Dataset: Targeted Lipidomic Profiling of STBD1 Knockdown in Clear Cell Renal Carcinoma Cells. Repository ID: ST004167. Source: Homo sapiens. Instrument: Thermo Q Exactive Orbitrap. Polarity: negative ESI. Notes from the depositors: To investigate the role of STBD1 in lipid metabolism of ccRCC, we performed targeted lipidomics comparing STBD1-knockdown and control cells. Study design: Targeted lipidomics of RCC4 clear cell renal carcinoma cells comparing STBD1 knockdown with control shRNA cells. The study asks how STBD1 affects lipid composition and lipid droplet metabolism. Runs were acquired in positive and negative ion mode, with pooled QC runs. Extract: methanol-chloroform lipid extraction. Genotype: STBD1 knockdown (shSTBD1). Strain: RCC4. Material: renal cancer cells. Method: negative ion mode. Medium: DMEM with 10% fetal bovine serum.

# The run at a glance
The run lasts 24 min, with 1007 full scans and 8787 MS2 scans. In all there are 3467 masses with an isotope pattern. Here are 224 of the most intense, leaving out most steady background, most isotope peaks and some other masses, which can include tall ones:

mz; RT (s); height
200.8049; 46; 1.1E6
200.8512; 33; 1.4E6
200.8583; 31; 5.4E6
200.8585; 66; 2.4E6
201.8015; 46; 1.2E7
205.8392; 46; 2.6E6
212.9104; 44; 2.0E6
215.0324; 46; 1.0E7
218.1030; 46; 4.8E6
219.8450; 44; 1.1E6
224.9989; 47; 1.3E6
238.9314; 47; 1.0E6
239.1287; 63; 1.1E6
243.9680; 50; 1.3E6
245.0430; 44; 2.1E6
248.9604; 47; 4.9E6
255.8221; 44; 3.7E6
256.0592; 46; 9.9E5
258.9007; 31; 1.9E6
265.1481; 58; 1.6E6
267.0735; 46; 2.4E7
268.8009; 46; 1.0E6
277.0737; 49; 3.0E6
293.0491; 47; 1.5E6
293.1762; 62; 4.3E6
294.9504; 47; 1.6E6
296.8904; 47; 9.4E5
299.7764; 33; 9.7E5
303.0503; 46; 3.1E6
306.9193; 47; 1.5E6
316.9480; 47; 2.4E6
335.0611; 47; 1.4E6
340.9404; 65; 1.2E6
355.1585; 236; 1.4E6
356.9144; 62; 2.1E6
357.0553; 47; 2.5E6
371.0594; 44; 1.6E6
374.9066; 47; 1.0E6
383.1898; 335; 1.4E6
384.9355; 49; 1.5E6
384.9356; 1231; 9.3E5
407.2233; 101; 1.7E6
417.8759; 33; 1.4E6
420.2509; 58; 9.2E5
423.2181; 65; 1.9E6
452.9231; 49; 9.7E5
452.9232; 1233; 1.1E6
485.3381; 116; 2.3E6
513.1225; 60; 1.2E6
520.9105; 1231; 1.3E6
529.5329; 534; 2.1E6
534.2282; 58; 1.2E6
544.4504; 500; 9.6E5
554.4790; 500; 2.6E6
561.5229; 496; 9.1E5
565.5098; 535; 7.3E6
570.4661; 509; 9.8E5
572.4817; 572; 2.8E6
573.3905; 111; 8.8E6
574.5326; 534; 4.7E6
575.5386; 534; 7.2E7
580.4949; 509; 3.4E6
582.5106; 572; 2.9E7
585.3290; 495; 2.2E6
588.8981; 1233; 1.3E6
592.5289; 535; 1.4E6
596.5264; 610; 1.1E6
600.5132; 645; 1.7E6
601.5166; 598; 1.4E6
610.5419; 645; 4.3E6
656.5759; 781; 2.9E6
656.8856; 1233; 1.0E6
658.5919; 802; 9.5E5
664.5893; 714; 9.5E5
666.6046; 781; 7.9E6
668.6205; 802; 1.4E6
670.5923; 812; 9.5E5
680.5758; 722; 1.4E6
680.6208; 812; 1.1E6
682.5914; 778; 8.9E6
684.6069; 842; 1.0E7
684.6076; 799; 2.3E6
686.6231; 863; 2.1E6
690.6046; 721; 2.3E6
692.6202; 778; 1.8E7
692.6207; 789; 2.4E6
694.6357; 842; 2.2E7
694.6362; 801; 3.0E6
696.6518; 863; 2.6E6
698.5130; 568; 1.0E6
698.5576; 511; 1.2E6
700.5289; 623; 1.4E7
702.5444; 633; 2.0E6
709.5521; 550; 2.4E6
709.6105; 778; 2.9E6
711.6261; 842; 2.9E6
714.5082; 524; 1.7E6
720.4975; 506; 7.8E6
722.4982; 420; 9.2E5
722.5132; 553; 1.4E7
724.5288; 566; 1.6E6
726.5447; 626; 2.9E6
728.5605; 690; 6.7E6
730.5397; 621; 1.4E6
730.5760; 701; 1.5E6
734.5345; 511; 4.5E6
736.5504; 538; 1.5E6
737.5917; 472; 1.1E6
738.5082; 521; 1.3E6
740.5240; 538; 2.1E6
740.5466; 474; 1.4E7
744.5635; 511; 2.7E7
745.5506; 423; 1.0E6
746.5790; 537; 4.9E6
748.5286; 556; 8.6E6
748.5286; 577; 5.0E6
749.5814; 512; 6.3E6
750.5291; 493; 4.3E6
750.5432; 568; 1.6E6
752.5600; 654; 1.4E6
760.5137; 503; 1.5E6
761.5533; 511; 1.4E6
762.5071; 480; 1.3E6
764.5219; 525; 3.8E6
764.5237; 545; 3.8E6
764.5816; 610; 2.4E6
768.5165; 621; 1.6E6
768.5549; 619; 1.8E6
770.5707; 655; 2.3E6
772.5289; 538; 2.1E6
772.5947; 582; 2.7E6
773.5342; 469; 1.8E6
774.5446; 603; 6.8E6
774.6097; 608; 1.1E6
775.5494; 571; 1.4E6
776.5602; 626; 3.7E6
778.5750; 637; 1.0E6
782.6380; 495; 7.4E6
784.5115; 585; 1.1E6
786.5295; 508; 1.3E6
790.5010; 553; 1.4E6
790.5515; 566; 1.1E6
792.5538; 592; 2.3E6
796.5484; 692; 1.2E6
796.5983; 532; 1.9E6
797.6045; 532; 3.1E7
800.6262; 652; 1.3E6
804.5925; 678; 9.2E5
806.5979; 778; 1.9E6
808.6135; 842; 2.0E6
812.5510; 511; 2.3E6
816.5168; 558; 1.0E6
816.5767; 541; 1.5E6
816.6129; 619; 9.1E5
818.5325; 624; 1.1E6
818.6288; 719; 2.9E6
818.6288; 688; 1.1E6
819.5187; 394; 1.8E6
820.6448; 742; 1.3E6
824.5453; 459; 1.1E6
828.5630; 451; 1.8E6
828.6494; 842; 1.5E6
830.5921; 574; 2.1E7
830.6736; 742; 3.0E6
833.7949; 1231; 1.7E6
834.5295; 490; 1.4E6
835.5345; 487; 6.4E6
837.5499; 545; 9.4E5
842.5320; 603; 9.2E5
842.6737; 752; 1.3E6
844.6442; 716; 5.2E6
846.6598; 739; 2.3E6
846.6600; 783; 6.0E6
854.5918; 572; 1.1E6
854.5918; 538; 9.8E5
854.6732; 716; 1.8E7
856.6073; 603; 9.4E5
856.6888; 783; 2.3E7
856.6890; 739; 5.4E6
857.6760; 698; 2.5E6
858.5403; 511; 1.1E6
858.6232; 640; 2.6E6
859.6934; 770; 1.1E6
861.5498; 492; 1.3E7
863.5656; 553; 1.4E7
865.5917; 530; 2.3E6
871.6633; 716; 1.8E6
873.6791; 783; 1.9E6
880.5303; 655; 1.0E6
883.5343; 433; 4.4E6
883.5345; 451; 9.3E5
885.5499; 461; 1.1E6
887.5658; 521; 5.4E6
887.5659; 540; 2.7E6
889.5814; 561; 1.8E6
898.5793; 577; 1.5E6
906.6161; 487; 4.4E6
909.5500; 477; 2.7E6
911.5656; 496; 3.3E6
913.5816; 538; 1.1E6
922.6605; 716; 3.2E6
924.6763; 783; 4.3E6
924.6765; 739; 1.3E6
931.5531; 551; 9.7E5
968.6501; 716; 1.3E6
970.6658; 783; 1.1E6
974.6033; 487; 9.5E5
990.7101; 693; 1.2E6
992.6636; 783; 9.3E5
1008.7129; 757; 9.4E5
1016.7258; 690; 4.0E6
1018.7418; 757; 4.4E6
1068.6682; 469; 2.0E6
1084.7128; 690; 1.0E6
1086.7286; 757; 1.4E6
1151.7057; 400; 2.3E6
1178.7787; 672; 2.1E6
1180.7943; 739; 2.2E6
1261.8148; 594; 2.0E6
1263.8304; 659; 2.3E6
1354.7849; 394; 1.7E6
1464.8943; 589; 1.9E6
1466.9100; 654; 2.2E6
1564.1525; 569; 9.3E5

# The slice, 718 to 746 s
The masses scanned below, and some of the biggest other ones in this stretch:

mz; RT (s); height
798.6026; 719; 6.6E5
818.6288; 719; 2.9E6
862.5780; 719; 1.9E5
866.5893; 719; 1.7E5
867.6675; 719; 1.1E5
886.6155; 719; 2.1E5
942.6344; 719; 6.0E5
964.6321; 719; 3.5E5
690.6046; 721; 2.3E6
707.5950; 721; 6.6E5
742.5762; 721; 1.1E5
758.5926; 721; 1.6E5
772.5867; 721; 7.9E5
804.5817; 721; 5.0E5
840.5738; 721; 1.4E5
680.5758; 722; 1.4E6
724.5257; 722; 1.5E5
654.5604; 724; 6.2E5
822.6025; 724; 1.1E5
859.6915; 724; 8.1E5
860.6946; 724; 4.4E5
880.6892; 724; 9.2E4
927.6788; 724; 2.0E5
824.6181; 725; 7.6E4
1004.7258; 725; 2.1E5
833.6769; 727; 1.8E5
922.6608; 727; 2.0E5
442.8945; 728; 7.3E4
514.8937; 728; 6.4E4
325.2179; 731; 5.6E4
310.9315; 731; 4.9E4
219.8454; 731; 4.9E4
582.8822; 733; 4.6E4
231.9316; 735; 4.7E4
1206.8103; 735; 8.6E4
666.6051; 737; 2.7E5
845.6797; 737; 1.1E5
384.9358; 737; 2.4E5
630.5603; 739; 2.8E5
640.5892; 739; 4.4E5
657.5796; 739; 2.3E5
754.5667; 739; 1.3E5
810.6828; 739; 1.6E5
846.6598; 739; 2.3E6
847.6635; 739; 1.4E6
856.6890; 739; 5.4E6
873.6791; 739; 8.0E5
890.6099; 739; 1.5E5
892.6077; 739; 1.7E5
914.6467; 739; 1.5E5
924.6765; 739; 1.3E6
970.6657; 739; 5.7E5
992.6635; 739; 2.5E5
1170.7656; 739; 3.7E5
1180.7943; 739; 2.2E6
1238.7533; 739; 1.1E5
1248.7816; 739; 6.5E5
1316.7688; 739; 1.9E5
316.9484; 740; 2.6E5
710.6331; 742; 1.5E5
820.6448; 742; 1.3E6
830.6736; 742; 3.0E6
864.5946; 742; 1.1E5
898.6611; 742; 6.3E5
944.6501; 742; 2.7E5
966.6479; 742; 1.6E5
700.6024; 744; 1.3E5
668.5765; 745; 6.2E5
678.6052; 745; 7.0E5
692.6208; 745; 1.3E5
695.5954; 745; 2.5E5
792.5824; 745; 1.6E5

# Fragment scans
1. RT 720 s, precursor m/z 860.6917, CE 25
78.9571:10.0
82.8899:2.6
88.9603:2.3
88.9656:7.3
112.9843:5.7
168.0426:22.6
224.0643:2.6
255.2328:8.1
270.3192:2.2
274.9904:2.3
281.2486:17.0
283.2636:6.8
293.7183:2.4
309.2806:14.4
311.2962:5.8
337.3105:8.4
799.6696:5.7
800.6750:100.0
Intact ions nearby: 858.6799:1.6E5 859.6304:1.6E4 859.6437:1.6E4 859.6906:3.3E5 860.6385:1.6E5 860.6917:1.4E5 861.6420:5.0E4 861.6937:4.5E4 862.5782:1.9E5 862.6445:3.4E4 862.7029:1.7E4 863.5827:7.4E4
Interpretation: Likely the lipid SM 42:1;O2 (C47H95N2O6P, [M+HCOO]-). What was isolated is the M+1 isotope of that ion. (p = 0.80) The spectrum may be mixed.

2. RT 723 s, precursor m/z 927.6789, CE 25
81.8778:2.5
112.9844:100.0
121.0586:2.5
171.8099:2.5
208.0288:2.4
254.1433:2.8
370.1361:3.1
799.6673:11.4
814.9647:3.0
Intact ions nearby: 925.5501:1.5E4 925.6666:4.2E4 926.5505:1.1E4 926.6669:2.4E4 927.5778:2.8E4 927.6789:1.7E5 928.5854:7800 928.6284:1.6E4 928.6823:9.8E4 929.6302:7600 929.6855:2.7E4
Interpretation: The ion is C49H97N2NaO10P-. Another ion of the same compound would help confirm this.

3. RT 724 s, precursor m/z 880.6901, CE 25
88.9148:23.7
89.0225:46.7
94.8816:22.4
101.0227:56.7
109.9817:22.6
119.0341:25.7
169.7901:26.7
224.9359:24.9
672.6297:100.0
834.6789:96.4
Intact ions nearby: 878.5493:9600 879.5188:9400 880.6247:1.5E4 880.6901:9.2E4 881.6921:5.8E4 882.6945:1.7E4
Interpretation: Best ion formula, uncertain: C51H94NO10-. Much of the strong signal is not assigned to this ion.

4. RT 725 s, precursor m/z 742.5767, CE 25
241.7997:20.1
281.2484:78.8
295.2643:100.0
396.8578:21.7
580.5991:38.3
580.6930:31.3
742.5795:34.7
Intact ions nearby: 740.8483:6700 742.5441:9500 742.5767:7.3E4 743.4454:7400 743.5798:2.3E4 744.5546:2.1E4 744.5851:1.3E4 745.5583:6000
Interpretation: C42H81NO7P-; most likely C42H82NO7P as [M-H]-. No structure assigned. (p = 0.85). Likely class: Glycerophospholipids. A better scan would help confirm this.
Annotated peaks:
- m/z 742.5795 C42H81NO7P- (precursor)
- m/z 295.2643 C19H35O2-
- m/z 281.2484 C18H33O2-

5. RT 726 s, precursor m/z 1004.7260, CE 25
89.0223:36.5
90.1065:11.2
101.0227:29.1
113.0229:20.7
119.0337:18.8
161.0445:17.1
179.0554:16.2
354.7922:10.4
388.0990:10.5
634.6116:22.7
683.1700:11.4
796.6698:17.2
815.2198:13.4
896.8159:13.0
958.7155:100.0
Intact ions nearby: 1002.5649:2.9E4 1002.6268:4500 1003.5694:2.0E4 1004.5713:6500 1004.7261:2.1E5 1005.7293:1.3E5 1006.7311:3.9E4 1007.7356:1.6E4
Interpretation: The ion is C54H102NO15-.

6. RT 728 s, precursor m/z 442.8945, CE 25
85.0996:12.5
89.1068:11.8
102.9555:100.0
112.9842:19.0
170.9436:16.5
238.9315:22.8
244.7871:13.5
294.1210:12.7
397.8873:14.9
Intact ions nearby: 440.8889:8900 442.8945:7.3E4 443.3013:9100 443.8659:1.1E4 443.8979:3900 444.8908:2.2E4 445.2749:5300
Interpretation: Likely inorganic or metal-containing ion. (p = 0.80)

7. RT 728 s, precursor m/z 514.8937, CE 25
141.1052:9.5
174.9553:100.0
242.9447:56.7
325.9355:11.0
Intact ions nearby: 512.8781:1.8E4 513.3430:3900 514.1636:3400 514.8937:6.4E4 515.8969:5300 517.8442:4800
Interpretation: Likely inorganic or metal-containing ion. (p = 0.65)

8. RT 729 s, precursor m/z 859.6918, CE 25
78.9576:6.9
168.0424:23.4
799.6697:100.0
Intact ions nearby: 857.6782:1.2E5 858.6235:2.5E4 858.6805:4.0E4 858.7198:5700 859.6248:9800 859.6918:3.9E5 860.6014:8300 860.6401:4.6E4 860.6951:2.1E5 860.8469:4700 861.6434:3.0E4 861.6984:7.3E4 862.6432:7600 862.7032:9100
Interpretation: Level 3: SM 42:1;O2 | C47H95N2O6P | [M+HCOO]-.
Annotated peaks:
- m/z 799.6697 C46H92N2O6P- (C2H4O2 lost)
- m/z 168.0424 C4H11NO4P-

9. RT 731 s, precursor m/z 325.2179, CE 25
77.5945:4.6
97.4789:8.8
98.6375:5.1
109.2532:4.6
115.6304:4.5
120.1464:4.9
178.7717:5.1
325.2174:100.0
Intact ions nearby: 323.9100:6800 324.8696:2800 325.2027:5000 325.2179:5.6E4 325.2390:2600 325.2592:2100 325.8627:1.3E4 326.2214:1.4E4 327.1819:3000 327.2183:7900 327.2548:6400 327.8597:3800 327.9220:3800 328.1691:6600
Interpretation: The ion is C22H29O2-. A better scan would help confirm this.

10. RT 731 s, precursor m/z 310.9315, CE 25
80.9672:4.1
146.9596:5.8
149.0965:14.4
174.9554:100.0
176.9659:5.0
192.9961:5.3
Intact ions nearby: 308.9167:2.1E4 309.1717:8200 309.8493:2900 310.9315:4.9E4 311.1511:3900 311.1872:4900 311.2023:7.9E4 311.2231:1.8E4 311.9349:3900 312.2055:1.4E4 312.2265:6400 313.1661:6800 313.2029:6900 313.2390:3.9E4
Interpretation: Likely inorganic or metal-containing ion. (p = 0.80) The spectrum may be mixed.

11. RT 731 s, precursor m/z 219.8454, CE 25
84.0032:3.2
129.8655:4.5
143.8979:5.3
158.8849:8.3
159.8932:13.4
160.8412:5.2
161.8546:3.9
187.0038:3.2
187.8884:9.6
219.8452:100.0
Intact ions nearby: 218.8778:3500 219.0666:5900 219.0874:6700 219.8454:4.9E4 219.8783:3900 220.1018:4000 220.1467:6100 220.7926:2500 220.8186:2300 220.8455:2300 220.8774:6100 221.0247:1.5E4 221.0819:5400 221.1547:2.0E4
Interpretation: Likely inorganic or metal-containing ion. (p = 0.80)

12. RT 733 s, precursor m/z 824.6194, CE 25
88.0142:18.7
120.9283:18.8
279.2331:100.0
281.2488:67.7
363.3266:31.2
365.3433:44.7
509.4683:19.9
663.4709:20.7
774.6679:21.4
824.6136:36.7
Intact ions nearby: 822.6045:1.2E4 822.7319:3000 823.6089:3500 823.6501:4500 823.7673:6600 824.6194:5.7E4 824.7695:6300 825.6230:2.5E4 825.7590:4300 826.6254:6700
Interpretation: C47H87NO8P-; most likely C47H88NO8P as [M-H]-. No structure assigned. (p = 0.83).
Annotated peaks:
- m/z 824.6136 C47H87NO8P- (precursor)
- m/z 365.3433 C24H45O2-
- m/z 363.3266 C24H43O2-
- m/z 281.2488 C18H33O2-
- m/z 279.2331 C18H31O2-

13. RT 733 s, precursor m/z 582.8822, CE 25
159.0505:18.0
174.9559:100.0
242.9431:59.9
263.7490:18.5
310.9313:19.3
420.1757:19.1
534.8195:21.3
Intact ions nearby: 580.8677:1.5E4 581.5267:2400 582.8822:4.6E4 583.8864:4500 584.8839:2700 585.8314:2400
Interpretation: Likely inorganic or metal-containing ion. A better scan would help confirm this. (p = 0.78)

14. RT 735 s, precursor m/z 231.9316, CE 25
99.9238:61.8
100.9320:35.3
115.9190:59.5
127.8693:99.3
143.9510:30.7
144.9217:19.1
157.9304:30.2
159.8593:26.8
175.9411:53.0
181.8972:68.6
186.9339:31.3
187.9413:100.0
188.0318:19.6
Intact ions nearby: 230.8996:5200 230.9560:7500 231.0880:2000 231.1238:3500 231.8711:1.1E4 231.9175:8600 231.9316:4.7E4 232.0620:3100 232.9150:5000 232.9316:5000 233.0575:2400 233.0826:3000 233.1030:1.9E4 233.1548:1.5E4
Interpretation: Likely inorganic or metal-containing ion. (p = 0.80)

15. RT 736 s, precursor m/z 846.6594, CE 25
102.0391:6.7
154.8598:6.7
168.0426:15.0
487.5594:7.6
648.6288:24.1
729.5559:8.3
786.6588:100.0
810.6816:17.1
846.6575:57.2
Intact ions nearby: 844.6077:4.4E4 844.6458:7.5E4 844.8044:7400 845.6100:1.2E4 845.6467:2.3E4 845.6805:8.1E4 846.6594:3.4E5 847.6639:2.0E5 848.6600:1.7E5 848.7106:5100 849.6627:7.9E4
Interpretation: Best ion formula, uncertain: C48H93ClNO8-.

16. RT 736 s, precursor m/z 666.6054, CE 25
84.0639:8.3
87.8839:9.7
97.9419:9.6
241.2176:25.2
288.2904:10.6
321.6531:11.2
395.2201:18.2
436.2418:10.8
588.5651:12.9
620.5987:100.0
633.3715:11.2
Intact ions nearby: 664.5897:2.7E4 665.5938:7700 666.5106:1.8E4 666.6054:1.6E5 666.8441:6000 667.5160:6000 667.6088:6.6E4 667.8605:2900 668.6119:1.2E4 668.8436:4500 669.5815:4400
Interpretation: Best ion formula, uncertain: C41H80NO5-. (p = 0.59).
Annotated peaks:
- m/z 620.5987 C40H78NO3- (CH2O2 lost)
- m/z 288.2904 C17H38NO2-
- m/z 241.2176 C15H29O2-

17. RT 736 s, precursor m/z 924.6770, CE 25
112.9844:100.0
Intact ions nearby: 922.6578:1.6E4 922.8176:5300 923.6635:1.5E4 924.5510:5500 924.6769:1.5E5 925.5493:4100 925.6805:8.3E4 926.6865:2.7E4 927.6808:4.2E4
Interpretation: Elutes with scan 15, and the two masses fit one molecule, C48H93NO8, as [M+Cl]- there and [M+CF3COO]- here. From this scan alone: Best ion formula, uncertain: C50H95NNaO12-. Another ion of the same compound would help confirm this.

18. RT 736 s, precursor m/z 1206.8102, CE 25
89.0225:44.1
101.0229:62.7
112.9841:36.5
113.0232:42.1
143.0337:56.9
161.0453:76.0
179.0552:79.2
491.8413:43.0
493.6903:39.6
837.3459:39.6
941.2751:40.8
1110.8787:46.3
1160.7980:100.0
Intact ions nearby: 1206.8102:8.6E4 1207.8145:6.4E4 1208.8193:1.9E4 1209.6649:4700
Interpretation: Best ion formula, uncertain: C63H116NO20-.

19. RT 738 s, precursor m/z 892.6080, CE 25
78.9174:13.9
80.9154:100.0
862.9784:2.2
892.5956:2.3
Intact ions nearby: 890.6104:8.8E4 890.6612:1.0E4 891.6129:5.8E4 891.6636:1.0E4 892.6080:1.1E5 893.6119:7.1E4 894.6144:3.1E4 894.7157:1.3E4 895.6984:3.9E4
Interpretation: Best ion formula, uncertain: C50H87NO10P-. Much of the strong signal is not assigned to this ion.

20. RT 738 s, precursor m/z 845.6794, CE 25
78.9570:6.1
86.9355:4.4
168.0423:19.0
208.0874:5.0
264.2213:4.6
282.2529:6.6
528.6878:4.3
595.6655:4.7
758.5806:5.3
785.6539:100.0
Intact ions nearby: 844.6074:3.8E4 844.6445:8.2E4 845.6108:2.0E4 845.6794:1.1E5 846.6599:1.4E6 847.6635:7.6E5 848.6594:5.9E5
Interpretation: C47H94N2O8P-; most likely C46H93N2O6P as [M+HCOO]-. No structure assigned. (p = 0.89).
Annotated peaks:
- m/z 785.6539 C45H90N2O6P- (C2H4O2 lost)
- m/z 168.0423 C4H11NO4P-

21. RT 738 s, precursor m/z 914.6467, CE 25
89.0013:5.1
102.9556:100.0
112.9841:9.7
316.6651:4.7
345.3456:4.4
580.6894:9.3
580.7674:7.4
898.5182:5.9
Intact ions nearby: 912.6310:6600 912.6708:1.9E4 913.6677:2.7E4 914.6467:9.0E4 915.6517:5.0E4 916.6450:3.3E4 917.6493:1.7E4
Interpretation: Best ion formula, uncertain: C48H94NNaO11P-. Another ion of the same compound would help confirm this.

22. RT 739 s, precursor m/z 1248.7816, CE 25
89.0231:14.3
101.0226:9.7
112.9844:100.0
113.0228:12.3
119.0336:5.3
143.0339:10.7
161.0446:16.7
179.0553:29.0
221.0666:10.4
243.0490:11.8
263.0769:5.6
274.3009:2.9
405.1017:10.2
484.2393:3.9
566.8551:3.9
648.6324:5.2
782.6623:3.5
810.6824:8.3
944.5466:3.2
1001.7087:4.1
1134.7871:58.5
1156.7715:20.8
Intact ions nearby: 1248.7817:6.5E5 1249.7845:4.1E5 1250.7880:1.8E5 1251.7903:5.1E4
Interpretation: The ion is C62H115NNaO22-. Another ion of the same compound would help confirm this. (p = 0.96).
Annotated peaks:
- m/z 405.1017 C14H22NaO12-
- m/z 263.0769 C10H15O8-
- m/z 243.0490 C8H12NaO7-
- m/z 221.0666 C8H13O7-
- m/z 179.0553 C6H11O6-
- m/z 161.0446 C6H9O5-
- m/z 113.0228 C3H6NaO3-
- m/z 101.0226 C2H6NaO3-

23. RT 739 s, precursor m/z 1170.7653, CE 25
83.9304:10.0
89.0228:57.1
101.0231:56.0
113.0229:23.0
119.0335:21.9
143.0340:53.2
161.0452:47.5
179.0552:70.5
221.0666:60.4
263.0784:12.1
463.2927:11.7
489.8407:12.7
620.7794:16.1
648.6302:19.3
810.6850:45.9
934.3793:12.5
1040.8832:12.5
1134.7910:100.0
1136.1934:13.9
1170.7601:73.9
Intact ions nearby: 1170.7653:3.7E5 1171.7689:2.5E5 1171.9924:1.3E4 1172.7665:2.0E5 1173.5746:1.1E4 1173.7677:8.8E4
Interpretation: C60H113ClNO18-; most likely C60H113NO18 as [M+Cl]-. No structure assigned. (p = 0.89).
Structure candidates for C60H113NO18 [M+Cl]-, most likely first:
- 0.13 CCCCCCCCCCCCCC=CC(O)C(COC1OC(CO)C(OC2OC(CO)C(OC3OC(CO)C(O)C(O)C3O)C(O)C2O)C(O)C1O)NC(=O)CCCCCCCCCCCCCCCCCCCCCCC
- 0.09 CCCCCCCCCCCCCC=CC(O)C(COC1OC(COC2OC(CO)C(OC3OC(CO)C(O)C(O)C3O)C(O)C2O)C(O)C(O)C1O)NC(=O)CCCCCCCCCCCCCCCCCCCCCCC
- 0.78 something else
Annotated peaks:
- m/z 1170.7601 C60H113ClNO18- (precursor)
- m/z 1134.7910 C60H112NO18- (HCl lost)
- m/z 463.2927 C26H41NO6-•
- m/z 221.0666 C8H13O7-
- m/z 179.0552 C6H11O6-
- m/z 161.0452 C6H9O5-
- m/z 143.0340 C6H7O4-

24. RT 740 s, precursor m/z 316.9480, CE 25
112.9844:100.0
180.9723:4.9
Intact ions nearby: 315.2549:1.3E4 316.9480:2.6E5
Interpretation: Likely inorganic or metal-containing ion. (p = 0.65)

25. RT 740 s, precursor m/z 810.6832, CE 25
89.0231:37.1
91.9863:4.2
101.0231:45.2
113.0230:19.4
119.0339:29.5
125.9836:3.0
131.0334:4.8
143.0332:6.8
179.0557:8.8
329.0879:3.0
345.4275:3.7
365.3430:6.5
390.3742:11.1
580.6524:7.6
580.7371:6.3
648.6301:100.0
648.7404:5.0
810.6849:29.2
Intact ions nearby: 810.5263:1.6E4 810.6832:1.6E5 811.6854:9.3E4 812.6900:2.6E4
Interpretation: Appears at about the same time as scan 23, which has this ion among its fragments, so it may be a piece formed before the scan. Going by this scan only: Lipid HexCer 42:1;O2 (C48H93NO8, [M-H]-); chains and positions are not fixed.

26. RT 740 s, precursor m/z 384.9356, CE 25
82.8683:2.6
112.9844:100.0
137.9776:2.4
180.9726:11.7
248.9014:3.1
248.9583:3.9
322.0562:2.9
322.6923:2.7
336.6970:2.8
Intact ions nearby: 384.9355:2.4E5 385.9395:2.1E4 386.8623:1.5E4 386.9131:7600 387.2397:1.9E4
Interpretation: Reads as salt cluster ion (C6O6F9Na2-). (p = 0.96)

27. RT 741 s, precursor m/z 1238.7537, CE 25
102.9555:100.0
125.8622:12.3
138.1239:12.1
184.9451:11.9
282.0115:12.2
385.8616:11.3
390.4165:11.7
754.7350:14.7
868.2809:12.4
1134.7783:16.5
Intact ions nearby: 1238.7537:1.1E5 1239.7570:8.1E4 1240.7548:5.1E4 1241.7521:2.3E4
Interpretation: Best ion formula, uncertain: C61H114ClNNaO20-. Another ion of the same compound would help confirm this.

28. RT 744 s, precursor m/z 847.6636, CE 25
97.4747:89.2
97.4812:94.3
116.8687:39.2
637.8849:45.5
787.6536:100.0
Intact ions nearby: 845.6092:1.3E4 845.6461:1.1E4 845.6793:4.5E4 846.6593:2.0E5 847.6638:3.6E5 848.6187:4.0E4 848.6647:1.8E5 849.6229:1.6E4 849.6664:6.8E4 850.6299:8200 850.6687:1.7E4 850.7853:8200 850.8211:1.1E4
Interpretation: The ion is C47H93NO9P-. What was isolated is the M+1 isotope of that ion.

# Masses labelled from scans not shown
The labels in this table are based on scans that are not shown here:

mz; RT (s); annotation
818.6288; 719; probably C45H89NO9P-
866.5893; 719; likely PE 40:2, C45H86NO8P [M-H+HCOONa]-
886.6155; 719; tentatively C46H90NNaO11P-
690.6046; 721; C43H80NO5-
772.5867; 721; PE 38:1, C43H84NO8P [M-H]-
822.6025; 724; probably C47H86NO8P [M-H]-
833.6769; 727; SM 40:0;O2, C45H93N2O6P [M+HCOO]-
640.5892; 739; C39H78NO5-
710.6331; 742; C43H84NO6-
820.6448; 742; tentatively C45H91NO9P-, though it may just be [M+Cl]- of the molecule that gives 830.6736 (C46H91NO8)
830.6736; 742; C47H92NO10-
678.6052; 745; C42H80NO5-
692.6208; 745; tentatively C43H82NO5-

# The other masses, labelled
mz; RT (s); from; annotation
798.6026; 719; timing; probably [M-H]- of the molecule that gives 866.5893 (likely PE 40:2)
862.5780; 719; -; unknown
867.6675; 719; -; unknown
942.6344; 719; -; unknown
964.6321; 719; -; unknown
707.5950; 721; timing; probably [M+NO3]- of the molecule that gives 690.6046 (C42H79NO3)
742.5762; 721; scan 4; probably C42H82NO7P [M-H]-
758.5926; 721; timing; probably [M+HCOO+HCOONa]- of the molecule that gives 690.6046 (C42H79NO3)
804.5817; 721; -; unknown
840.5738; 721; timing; probably [M-H+HCOONa]- of the molecule that gives 772.5867 (PE 38:1)
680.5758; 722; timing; probably [M+Cl]- of the molecule that gives 690.6046 (C42H79NO3)
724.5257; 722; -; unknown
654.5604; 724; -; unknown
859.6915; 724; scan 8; SM 42:1;O2, C47H95N2O6P [M+HCOO]-
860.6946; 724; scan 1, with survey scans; probably an isotope peak of 859.6915
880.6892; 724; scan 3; tentatively C51H94NO10- (the spectrum may be mixed)
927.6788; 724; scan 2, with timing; probably [M+HCOO+HCOONa]- of the molecule that gives 859.6915 (SM 42:1;O2)
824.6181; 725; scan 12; probably C47H88NO8P [M-H]-
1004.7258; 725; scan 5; probably C54H102NO15-
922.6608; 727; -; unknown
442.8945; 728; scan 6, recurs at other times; probably an inorganic or metal-containing ion (perhaps background, or a peak's tail)
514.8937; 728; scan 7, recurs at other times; probably an inorganic or metal-containing ion (perhaps background, or a peak's tail)
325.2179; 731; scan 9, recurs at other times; probably C22H29O2- (perhaps background, or a peak's tail)
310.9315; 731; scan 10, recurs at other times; probably an inorganic or metal-containing ion (perhaps background, or a peak's tail)
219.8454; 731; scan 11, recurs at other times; probably an inorganic or metal-containing ion (perhaps background, or a peak's tail)
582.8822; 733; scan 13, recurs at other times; probably an inorganic or metal-containing ion (perhaps background, or a peak's tail)
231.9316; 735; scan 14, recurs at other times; probably an inorganic or metal-containing ion (perhaps background, or a peak's tail)
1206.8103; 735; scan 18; tentatively C63H116NO20-
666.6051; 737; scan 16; tentatively C41H80NO5-
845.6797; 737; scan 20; probably C46H93N2O6P [M+HCOO]-
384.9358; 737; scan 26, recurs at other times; probably a salt cluster ion (perhaps background, or a peak's tail)
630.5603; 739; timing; probably [M+Cl]- of the molecule that gives 640.5892 (C38H77NO3)
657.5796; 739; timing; probably [M+NO3]- of the molecule that gives 640.5892 (C38H77NO3)
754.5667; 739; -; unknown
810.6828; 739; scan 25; likely HexCer 42:1;O2, C48H93NO8 [M-H]-
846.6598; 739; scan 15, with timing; probably [M+Cl]- of the molecule that gives 810.6828 (likely HexCer 42:1;O2)
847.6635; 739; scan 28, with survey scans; probably an isotope peak of 846.6598
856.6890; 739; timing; probably [M+HCOO]- of the molecule that gives 810.6828 (likely HexCer 42:1;O2)
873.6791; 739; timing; probably [M+NO3]- of the molecule that gives 810.6828 (likely HexCer 42:1;O2)
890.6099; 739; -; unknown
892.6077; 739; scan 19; tentatively C50H87NO10P- (the spectrum may be mixed)
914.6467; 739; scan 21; tentatively C48H94NNaO11P-
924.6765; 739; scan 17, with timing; tentatively C50H95NNaO12-, though it may just be [M+CF3COO]- of the molecule that gives 810.6828 (likely HexCer 42:1;O2)
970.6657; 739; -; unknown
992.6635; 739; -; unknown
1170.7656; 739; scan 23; probably C60H113NO18 [M+Cl]-
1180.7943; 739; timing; probably [M+HCOO]- of the molecule that gives 1170.7656 (C60H113NO18)
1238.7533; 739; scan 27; tentatively C61H114ClNNaO20-
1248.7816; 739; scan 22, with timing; probably C62H115NNaO22-, though it may just be [M+CF3COO]- of the molecule that gives 1170.7656 (C60H113NO18)
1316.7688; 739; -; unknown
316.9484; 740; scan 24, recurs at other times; probably an inorganic or metal-containing ion (perhaps background, or a peak's tail)
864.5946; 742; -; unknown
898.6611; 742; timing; probably [M+HCOO+HCOONa]- of the molecule that gives 830.6736 (C46H91NO8)
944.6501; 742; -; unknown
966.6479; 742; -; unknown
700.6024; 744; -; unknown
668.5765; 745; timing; probably [M+Cl]- of the molecule that gives 678.6052 (C41H79NO3)
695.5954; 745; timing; probably [M+NO3]- of the molecule that gives 678.6052 (C41H79NO3)
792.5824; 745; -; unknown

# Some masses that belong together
- At 719 s, 2 masses probably come from one molecule, likely PE 40:2 (C45H86NO8P): 866.5893 [M-H+HCOONa]- and 798.6026 [M-H]-.
- At 721 s, 2 masses probably come from one molecule, PE 38:1 (C43H84NO8P): 772.5867 [M-H]- and 840.5738 [M-H+HCOONa]-.
- At 721 s, 4 masses probably come from one molecule, C42H79NO3: 690.6046 [M+HCOO]-, 680.5758 [M+Cl]-, 707.5950 [M+NO3]- and 758.5926 [M+HCOO+HCOONa]-.
- At 724 s, 2 masses probably come from one molecule, SM 42:1;O2 (C47H95N2O6P): 859.6915 [M+HCOO]- and 927.6788 [M+HCOO+HCOONa]-.
- At 739 s, 4 masses probably come from one molecule, likely HexCer 42:1;O2 (C48H93NO8): 810.6828 [M-H]-, 856.6890 [M+HCOO]-, 846.6598 [M+Cl]- and 873.6791 [M+NO3]-.
- At 739 s, 2 masses probably come from one molecule, C60H113NO18: 1170.7656 [M+Cl]- and 1180.7943 [M+HCOO]-.
- At 739 s, 3 masses probably come from one molecule, C38H77NO3: 640.5892 [M+HCOO]-, 630.5603 [M+Cl]- and 657.5796 [M+NO3]-.
- At 742 s, 2 masses probably come from one molecule, C46H91NO8: 830.6736 [M+HCOO]- and 898.6611 [M+HCOO+HCOONa]-.
- At 745 s, 3 masses probably come from one molecule, C41H79NO3: 678.6052 [M+HCOO]-, 668.5765 [M+Cl]- and 695.5954 [M+NO3]-.